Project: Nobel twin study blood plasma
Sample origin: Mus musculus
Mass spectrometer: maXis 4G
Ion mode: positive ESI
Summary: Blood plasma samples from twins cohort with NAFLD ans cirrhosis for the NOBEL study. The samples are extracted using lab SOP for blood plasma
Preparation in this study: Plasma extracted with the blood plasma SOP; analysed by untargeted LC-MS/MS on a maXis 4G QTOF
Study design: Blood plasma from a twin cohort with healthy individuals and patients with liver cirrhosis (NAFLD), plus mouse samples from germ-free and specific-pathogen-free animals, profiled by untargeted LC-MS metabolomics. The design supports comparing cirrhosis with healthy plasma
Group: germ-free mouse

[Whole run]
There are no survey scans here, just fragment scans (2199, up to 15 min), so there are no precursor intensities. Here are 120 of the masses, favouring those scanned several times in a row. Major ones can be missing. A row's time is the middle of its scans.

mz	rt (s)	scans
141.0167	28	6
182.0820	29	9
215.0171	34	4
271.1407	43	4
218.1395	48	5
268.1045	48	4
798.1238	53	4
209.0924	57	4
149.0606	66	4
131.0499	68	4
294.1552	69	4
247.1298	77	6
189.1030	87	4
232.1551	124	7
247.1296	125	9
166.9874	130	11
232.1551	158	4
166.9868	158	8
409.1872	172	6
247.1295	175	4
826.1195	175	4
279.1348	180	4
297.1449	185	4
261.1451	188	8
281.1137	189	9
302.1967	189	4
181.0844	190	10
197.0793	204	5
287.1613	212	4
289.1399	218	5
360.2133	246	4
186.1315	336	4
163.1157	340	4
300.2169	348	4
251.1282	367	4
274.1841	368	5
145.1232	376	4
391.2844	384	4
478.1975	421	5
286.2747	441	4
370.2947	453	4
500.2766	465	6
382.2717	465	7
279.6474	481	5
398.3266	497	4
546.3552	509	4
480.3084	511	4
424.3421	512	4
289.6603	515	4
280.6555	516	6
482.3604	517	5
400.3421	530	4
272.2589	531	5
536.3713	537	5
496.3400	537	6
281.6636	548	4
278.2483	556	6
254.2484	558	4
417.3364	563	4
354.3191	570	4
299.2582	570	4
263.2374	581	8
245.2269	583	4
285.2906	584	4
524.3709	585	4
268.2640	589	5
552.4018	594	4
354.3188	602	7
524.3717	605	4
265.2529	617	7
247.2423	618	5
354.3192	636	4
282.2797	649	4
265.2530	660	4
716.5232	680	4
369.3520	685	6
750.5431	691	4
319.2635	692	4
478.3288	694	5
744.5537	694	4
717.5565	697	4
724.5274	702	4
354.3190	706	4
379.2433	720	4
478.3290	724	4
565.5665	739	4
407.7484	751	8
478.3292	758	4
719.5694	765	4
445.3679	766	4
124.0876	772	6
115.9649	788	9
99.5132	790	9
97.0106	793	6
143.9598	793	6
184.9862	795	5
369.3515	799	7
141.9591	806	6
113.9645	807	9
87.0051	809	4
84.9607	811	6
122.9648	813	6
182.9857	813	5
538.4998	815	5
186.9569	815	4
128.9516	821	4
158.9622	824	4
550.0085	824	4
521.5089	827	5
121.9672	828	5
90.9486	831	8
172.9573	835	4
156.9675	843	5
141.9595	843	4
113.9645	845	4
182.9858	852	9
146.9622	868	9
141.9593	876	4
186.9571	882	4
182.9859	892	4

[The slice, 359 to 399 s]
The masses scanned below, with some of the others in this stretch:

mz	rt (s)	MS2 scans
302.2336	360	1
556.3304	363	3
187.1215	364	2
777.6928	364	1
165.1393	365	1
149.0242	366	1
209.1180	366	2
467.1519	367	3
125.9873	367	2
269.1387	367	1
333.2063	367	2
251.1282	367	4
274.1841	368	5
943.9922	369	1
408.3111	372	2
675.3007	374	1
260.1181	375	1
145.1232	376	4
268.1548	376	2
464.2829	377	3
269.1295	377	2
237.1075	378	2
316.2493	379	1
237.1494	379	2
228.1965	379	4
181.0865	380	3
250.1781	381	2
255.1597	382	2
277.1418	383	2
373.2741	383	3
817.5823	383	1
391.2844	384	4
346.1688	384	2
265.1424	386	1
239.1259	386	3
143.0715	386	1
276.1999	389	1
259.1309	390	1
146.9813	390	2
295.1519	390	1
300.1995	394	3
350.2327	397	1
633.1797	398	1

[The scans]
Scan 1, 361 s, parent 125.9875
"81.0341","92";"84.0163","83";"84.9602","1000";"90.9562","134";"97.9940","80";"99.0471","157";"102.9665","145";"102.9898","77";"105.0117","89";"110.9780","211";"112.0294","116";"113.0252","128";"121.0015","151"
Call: Likely inorganic or metal-containing ion.

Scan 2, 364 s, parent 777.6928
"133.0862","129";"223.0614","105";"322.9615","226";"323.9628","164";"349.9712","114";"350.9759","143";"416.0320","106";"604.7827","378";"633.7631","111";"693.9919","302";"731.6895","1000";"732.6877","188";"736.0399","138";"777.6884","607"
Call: Losses from the precursor: CH2O2 to 731.6895.

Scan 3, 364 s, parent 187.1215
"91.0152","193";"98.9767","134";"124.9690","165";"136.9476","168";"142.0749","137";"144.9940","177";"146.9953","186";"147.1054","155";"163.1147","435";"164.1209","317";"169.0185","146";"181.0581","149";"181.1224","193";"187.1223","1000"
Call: Ion formula probably C10H16N2Na+. This ion alone may not settle the call. Some main peaks are unassigned, so the spectrum may be mixed.

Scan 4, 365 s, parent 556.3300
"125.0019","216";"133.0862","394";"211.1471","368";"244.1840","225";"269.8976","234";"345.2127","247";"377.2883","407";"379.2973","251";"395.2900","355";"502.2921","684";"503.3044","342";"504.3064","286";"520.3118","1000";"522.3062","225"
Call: Ion formula probably C29H50NO7S+. Likely class: Steroids and steroid derivatives.
Peaks: 244.1840 C17H24O+•; 345.2127 C18H33O4S+; 377.2883 C24H41OS+; 503.3044 C26H47O7S+ (loss of C3H3N); 520.3118 C29H46NO5S+ (loss of 2 H2O); 522.3062 C29H46O6S+•

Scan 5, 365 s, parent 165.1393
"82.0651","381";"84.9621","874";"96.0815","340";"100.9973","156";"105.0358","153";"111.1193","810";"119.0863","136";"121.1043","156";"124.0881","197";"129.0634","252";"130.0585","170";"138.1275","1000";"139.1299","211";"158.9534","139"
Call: Ion formula probably C10H17N2+. A better scan would help confirm this. Some main peaks are unassigned, so the spectrum may be mixed.

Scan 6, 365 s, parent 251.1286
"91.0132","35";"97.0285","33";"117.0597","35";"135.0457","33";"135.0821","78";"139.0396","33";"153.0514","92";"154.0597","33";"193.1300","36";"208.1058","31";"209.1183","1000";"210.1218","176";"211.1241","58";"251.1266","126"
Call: Ion formula probably C14H19O4+. A better scan would help confirm this.
Candidates, with the chance of each: CCCCCc1oc(CCC(=O)O)c(C(=O)O)c1C as [M+H-H2O]+ 0.07; (7-methoxy-2,2-dimethyl-3,4-dihydrochromen-5-yl) acetate, COc1cc(OC(C)=O)c2c(c1)OC(C)(C)CC2 as [M+H]+ 0.05; Trichorin B, COc1ccc(C=C(C)C)c(OC(C)=O)c1OC as [M+H]+ 0.04; something else 0.84
Peaks: 135.0821 C9H11O+; 209.1183 C12H17O3+ (loss of C2H2O); 251.1266 precursor

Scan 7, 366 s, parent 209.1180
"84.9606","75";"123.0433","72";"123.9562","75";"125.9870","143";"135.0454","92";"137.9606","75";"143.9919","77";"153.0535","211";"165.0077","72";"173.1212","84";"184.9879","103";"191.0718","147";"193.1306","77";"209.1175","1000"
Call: Composition C12H17O3+; not identified further. A better scan would help confirm this.

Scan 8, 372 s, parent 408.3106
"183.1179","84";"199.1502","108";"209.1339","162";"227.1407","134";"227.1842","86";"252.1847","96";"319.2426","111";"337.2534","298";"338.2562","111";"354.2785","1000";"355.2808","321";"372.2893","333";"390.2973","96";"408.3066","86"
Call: Composition C24H42NO4+; not identified further.
Peaks: 183.1179 C14H15+; 199.1502 C15H19+; 209.1339 C16H17+; 319.2426 C24H31+; 337.2534 C24H33O+

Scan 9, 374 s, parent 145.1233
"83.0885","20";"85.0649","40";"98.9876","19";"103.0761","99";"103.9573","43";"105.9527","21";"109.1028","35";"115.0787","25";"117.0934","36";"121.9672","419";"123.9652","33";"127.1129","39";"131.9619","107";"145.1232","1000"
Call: Likely formula C8H16O2 ([M+H]+, ion C8H17O2+).

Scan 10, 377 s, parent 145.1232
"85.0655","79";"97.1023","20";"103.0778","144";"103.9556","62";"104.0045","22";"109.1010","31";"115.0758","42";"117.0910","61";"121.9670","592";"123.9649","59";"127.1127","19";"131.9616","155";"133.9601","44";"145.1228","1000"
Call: Likely formula C8H16O2 ([M+H]+, ion C8H17O2+).

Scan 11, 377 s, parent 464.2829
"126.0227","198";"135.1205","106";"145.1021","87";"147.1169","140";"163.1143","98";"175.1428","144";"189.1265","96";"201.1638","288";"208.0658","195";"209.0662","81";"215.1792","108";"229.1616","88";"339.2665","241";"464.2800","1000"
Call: Fragments with one fitting formula: 147.1169 C11H15+, 145.1021 C11H13+.

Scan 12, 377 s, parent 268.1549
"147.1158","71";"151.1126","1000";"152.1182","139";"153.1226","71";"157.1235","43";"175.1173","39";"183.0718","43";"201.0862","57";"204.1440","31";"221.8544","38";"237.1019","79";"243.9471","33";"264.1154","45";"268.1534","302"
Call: Ion formula probably C14H22NO4+.
Peaks: 151.1126 C10H15O+; 157.1235 C9H17O2+; 268.1534 precursor

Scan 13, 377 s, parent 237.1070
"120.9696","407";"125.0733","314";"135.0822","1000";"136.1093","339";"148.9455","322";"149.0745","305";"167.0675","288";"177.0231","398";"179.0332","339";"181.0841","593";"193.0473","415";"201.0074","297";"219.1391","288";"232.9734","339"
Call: No confident match or formula.

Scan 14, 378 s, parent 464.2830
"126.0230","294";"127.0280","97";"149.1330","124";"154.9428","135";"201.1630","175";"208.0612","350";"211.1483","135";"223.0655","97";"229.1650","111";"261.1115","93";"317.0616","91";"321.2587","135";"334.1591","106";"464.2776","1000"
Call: Fragments with one fitting formula: 149.1330 C11H17+.

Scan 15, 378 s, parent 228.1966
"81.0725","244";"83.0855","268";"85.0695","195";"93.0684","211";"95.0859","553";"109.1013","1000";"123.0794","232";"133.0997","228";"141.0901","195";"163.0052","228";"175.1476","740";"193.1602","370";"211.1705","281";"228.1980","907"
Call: [M+H]+ of C13H25NO2; a weak lead is 1-(heptan-2-ylamino)cyclopentane-1-carboxylic acid, CCCCCC(C)NC1(C(=O)O)CCCC1 or something close to it.

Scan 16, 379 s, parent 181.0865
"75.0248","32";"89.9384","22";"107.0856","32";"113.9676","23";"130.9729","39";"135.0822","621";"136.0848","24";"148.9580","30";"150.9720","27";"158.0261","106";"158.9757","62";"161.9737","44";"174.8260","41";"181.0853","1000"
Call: Losses from the precursor: CH2O2 to 135.0822. Fragments with one fitting formula: 107.0856 C8H11+.

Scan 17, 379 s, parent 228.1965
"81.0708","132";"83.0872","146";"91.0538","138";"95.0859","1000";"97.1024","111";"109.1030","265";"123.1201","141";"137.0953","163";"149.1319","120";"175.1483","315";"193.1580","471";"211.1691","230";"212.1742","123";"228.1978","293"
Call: Fragments with one fitting formula: 97.1024 C7H13+, 95.0859 C7H11+, 81.0708 C6H9+.

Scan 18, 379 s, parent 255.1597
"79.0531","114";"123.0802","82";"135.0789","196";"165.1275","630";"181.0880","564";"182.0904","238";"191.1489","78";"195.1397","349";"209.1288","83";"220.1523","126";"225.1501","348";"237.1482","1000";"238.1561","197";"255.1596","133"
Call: Ion formula probably C14H23O4+.
Candidates for C14H22O4 [M+H]+, with the chance of each: Spiciferone D, CCC(C)(C(=O)CCO)C1=CC(=O)C(C)C(C)O1 0.14; CC1(O)CCC2(C)C(=O)C1(C)CCC21OCCO1 0.04; something else 0.82
Peaks: 123.0802 C8H11O+; 165.1275 C11H17O+ (loss of C3H6O3); 181.0880 C10H13O3+ (loss of C4H10O); 195.1397 C12H19O2+ (loss of C2H4O2); 225.1501 C13H21O3+ (loss of CH2O); 255.1596 precursor

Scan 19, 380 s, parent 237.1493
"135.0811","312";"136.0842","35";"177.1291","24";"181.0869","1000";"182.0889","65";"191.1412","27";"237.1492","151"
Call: Composition C14H21O3+; not identified further.
Peaks: 135.0811 C9H11O+; 181.0869 C10H13O3+ (loss of C4H8); 237.1492 precursor

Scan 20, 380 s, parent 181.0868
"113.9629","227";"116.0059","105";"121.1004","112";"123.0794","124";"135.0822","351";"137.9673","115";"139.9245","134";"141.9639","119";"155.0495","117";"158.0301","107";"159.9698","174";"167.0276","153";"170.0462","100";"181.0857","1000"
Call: Ion formula probably C10H13O3+. A better scan would help confirm this.

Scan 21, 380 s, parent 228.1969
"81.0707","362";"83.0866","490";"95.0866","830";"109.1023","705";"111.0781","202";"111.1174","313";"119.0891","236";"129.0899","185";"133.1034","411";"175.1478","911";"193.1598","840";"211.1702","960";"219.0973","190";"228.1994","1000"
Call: Losses from the precursor: H2O + NH3 to 193.1598. Fragments with one fitting formula: 111.1174 C8H15+, 109.1023 C8H13+, 95.0866 C7H11+, 83.0866 C6H11+, 81.0707 C6H9+.

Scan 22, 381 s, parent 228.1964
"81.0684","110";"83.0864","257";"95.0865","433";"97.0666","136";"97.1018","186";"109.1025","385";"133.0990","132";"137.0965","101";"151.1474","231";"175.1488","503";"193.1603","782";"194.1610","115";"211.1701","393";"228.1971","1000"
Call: Level 4: C13H26NO2+.
Peaks: 83.0864 C6H11+; 95.0865 C7H11+; 97.1018 C7H13+; 109.1025 C8H13+; 175.1488 C13H19+ (loss of 2 H2O + NH3); 193.1603 C13H21O+ (loss of H2O + NH3); 211.1701 C13H23O2+ (loss of NH3); 228.1971 precursor

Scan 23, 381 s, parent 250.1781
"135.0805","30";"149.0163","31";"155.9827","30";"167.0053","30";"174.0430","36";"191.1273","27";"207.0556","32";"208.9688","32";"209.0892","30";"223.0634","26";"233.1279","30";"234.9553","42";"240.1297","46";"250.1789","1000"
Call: Elutes with scan 15, and the two masses fit one molecule, C13H25NO2, as [M+H]+ there and [M+Na]+ here. So this ion is probably C13H25NNaO2+.

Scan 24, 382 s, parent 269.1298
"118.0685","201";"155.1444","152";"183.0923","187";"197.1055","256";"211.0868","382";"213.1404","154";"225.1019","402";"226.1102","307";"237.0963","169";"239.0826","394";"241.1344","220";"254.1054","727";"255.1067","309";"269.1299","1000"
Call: Ion formula probably C16H17N2O2+. A better scan would help confirm this.

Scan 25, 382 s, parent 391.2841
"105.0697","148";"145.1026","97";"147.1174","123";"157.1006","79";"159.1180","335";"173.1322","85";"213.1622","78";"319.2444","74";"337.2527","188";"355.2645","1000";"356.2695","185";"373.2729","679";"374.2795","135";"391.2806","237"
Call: Composition C24H39O4+; not identified further. Likely class: Steroids and steroid derivatives.
Peaks: 105.0697 C8H9+; 145.1026 C11H13+; 147.1174 C11H15+; 159.1180 C12H15+; 319.2444 C24H31+; 337.2527 C24H33O+ (loss of 3 H2O); 355.2645 C24H35O2+ (loss of 2 H2O)

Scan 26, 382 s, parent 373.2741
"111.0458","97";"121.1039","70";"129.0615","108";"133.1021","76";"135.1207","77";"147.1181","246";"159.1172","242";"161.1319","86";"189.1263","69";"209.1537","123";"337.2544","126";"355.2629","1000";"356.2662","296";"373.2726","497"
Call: Composition C24H37O3+; not identified further.

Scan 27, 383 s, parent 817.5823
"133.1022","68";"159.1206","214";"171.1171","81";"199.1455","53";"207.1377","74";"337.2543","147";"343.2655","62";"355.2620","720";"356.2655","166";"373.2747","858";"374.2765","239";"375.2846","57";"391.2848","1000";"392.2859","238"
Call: Composition C48H81O10+; not identified further. Likely class: Steroids and steroid derivatives.
Peaks: 133.1022 C10H13+; 171.1171 C13H15+; 337.2543 C24H33O+; 343.2655 C23H35O2+; 373.2747 C24H37O3+; 391.2848 C24H39O4+

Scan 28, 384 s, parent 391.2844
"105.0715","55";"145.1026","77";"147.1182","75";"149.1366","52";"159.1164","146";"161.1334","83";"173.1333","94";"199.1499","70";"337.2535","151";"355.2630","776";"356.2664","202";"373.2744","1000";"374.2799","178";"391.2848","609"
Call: [M+H-H2O]+ of C24H40O5; a weak lead is cholic acid, CC(CCC(=O)O)C1CCC2C3C(O)CC4CC(O)CCC4(C)C3CC(O)C12C or something close to it.

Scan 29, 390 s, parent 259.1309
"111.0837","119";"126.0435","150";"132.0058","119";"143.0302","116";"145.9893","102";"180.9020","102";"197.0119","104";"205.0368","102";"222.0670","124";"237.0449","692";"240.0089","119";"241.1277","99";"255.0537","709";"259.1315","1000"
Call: Unknown.

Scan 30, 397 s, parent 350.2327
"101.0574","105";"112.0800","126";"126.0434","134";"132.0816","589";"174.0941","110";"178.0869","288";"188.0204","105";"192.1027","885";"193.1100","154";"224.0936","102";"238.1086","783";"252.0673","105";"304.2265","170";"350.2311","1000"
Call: Ranked ion formulas (unconfirmed): C20H32NO4+ 0.88. The first would be C20H31NO4 as [M+H]+. Under C20H32NO4+: fragments: 238.1086 C12H16NO4+, 224.0936 C11H14NO4+, 192.1027 C11H14NO2+, 178.0869 C10H12NO2+, 132.0816 C9H10N+.

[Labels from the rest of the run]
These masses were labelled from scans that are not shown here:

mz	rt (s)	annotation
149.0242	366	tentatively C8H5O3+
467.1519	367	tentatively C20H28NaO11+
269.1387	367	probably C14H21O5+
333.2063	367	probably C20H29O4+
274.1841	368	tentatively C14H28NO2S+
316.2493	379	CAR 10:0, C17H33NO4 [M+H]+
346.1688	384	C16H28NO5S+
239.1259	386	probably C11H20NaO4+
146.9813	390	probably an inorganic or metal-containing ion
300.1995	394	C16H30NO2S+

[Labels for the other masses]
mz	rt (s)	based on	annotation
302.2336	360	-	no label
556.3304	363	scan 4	tentatively C29H50NO7S+
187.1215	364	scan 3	tentatively C10H16N2Na+ (the spectrum may be mixed)
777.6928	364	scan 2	no label
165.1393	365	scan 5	tentatively C10H17N2+ (the spectrum may be mixed)
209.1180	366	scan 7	probably C12H17O3+
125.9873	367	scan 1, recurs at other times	probably an inorganic or metal-containing ion (perhaps background, or a peak's tail)
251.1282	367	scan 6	tentatively C14H19O4+
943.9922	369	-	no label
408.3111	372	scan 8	C24H42NO4+
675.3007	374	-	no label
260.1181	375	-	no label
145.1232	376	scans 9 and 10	probably C8H16O2 [M+H]+
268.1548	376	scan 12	tentatively C14H22NO4+
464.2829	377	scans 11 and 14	no label
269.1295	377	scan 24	tentatively C16H17N2O2+
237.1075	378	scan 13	no label
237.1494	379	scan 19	C14H21O3+
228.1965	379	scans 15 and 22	tentatively 1-(heptan-2-ylamino)cyclopentane-1-carboxylic acid or an isomer, C13H25NO2 [M+H]+
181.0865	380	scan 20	tentatively C10H13O3+
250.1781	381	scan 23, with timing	probably [M+Na]+ of the molecule that gives 228.1965 (C13H25NO2)
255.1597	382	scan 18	tentatively C14H23O4+
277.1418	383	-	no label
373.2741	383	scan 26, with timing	probably [M+H-2H2O]+ of the molecule that gives 391.2844 (tentatively cholic acid or an isomer)
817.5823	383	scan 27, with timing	probably [2M+H]+ of the molecule that gives 391.2844 (tentatively cholic acid or an isomer)
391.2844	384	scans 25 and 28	tentatively cholic acid or an isomer, C24H40O5 [M+H-H2O]+
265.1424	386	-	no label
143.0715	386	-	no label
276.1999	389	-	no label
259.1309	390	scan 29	no label
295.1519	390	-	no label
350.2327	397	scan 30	no label
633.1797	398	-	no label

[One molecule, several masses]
- At 379 s, 2 masses probably come from one molecule, tentatively 1-(heptan-2-ylamino)cyclopentane-1-carboxylic acid or an isomer (C13H25NO2): 228.1965 [M+H]+ and 250.1781 [M+Na]+.
- At 384 s, 3 masses probably come from one molecule, tentatively cholic acid or an isomer (C24H40O5): 391.2844 [M+H-H2O]+, 373.2741 [M+H-2H2O]+ and 817.5823 [2M+H]+.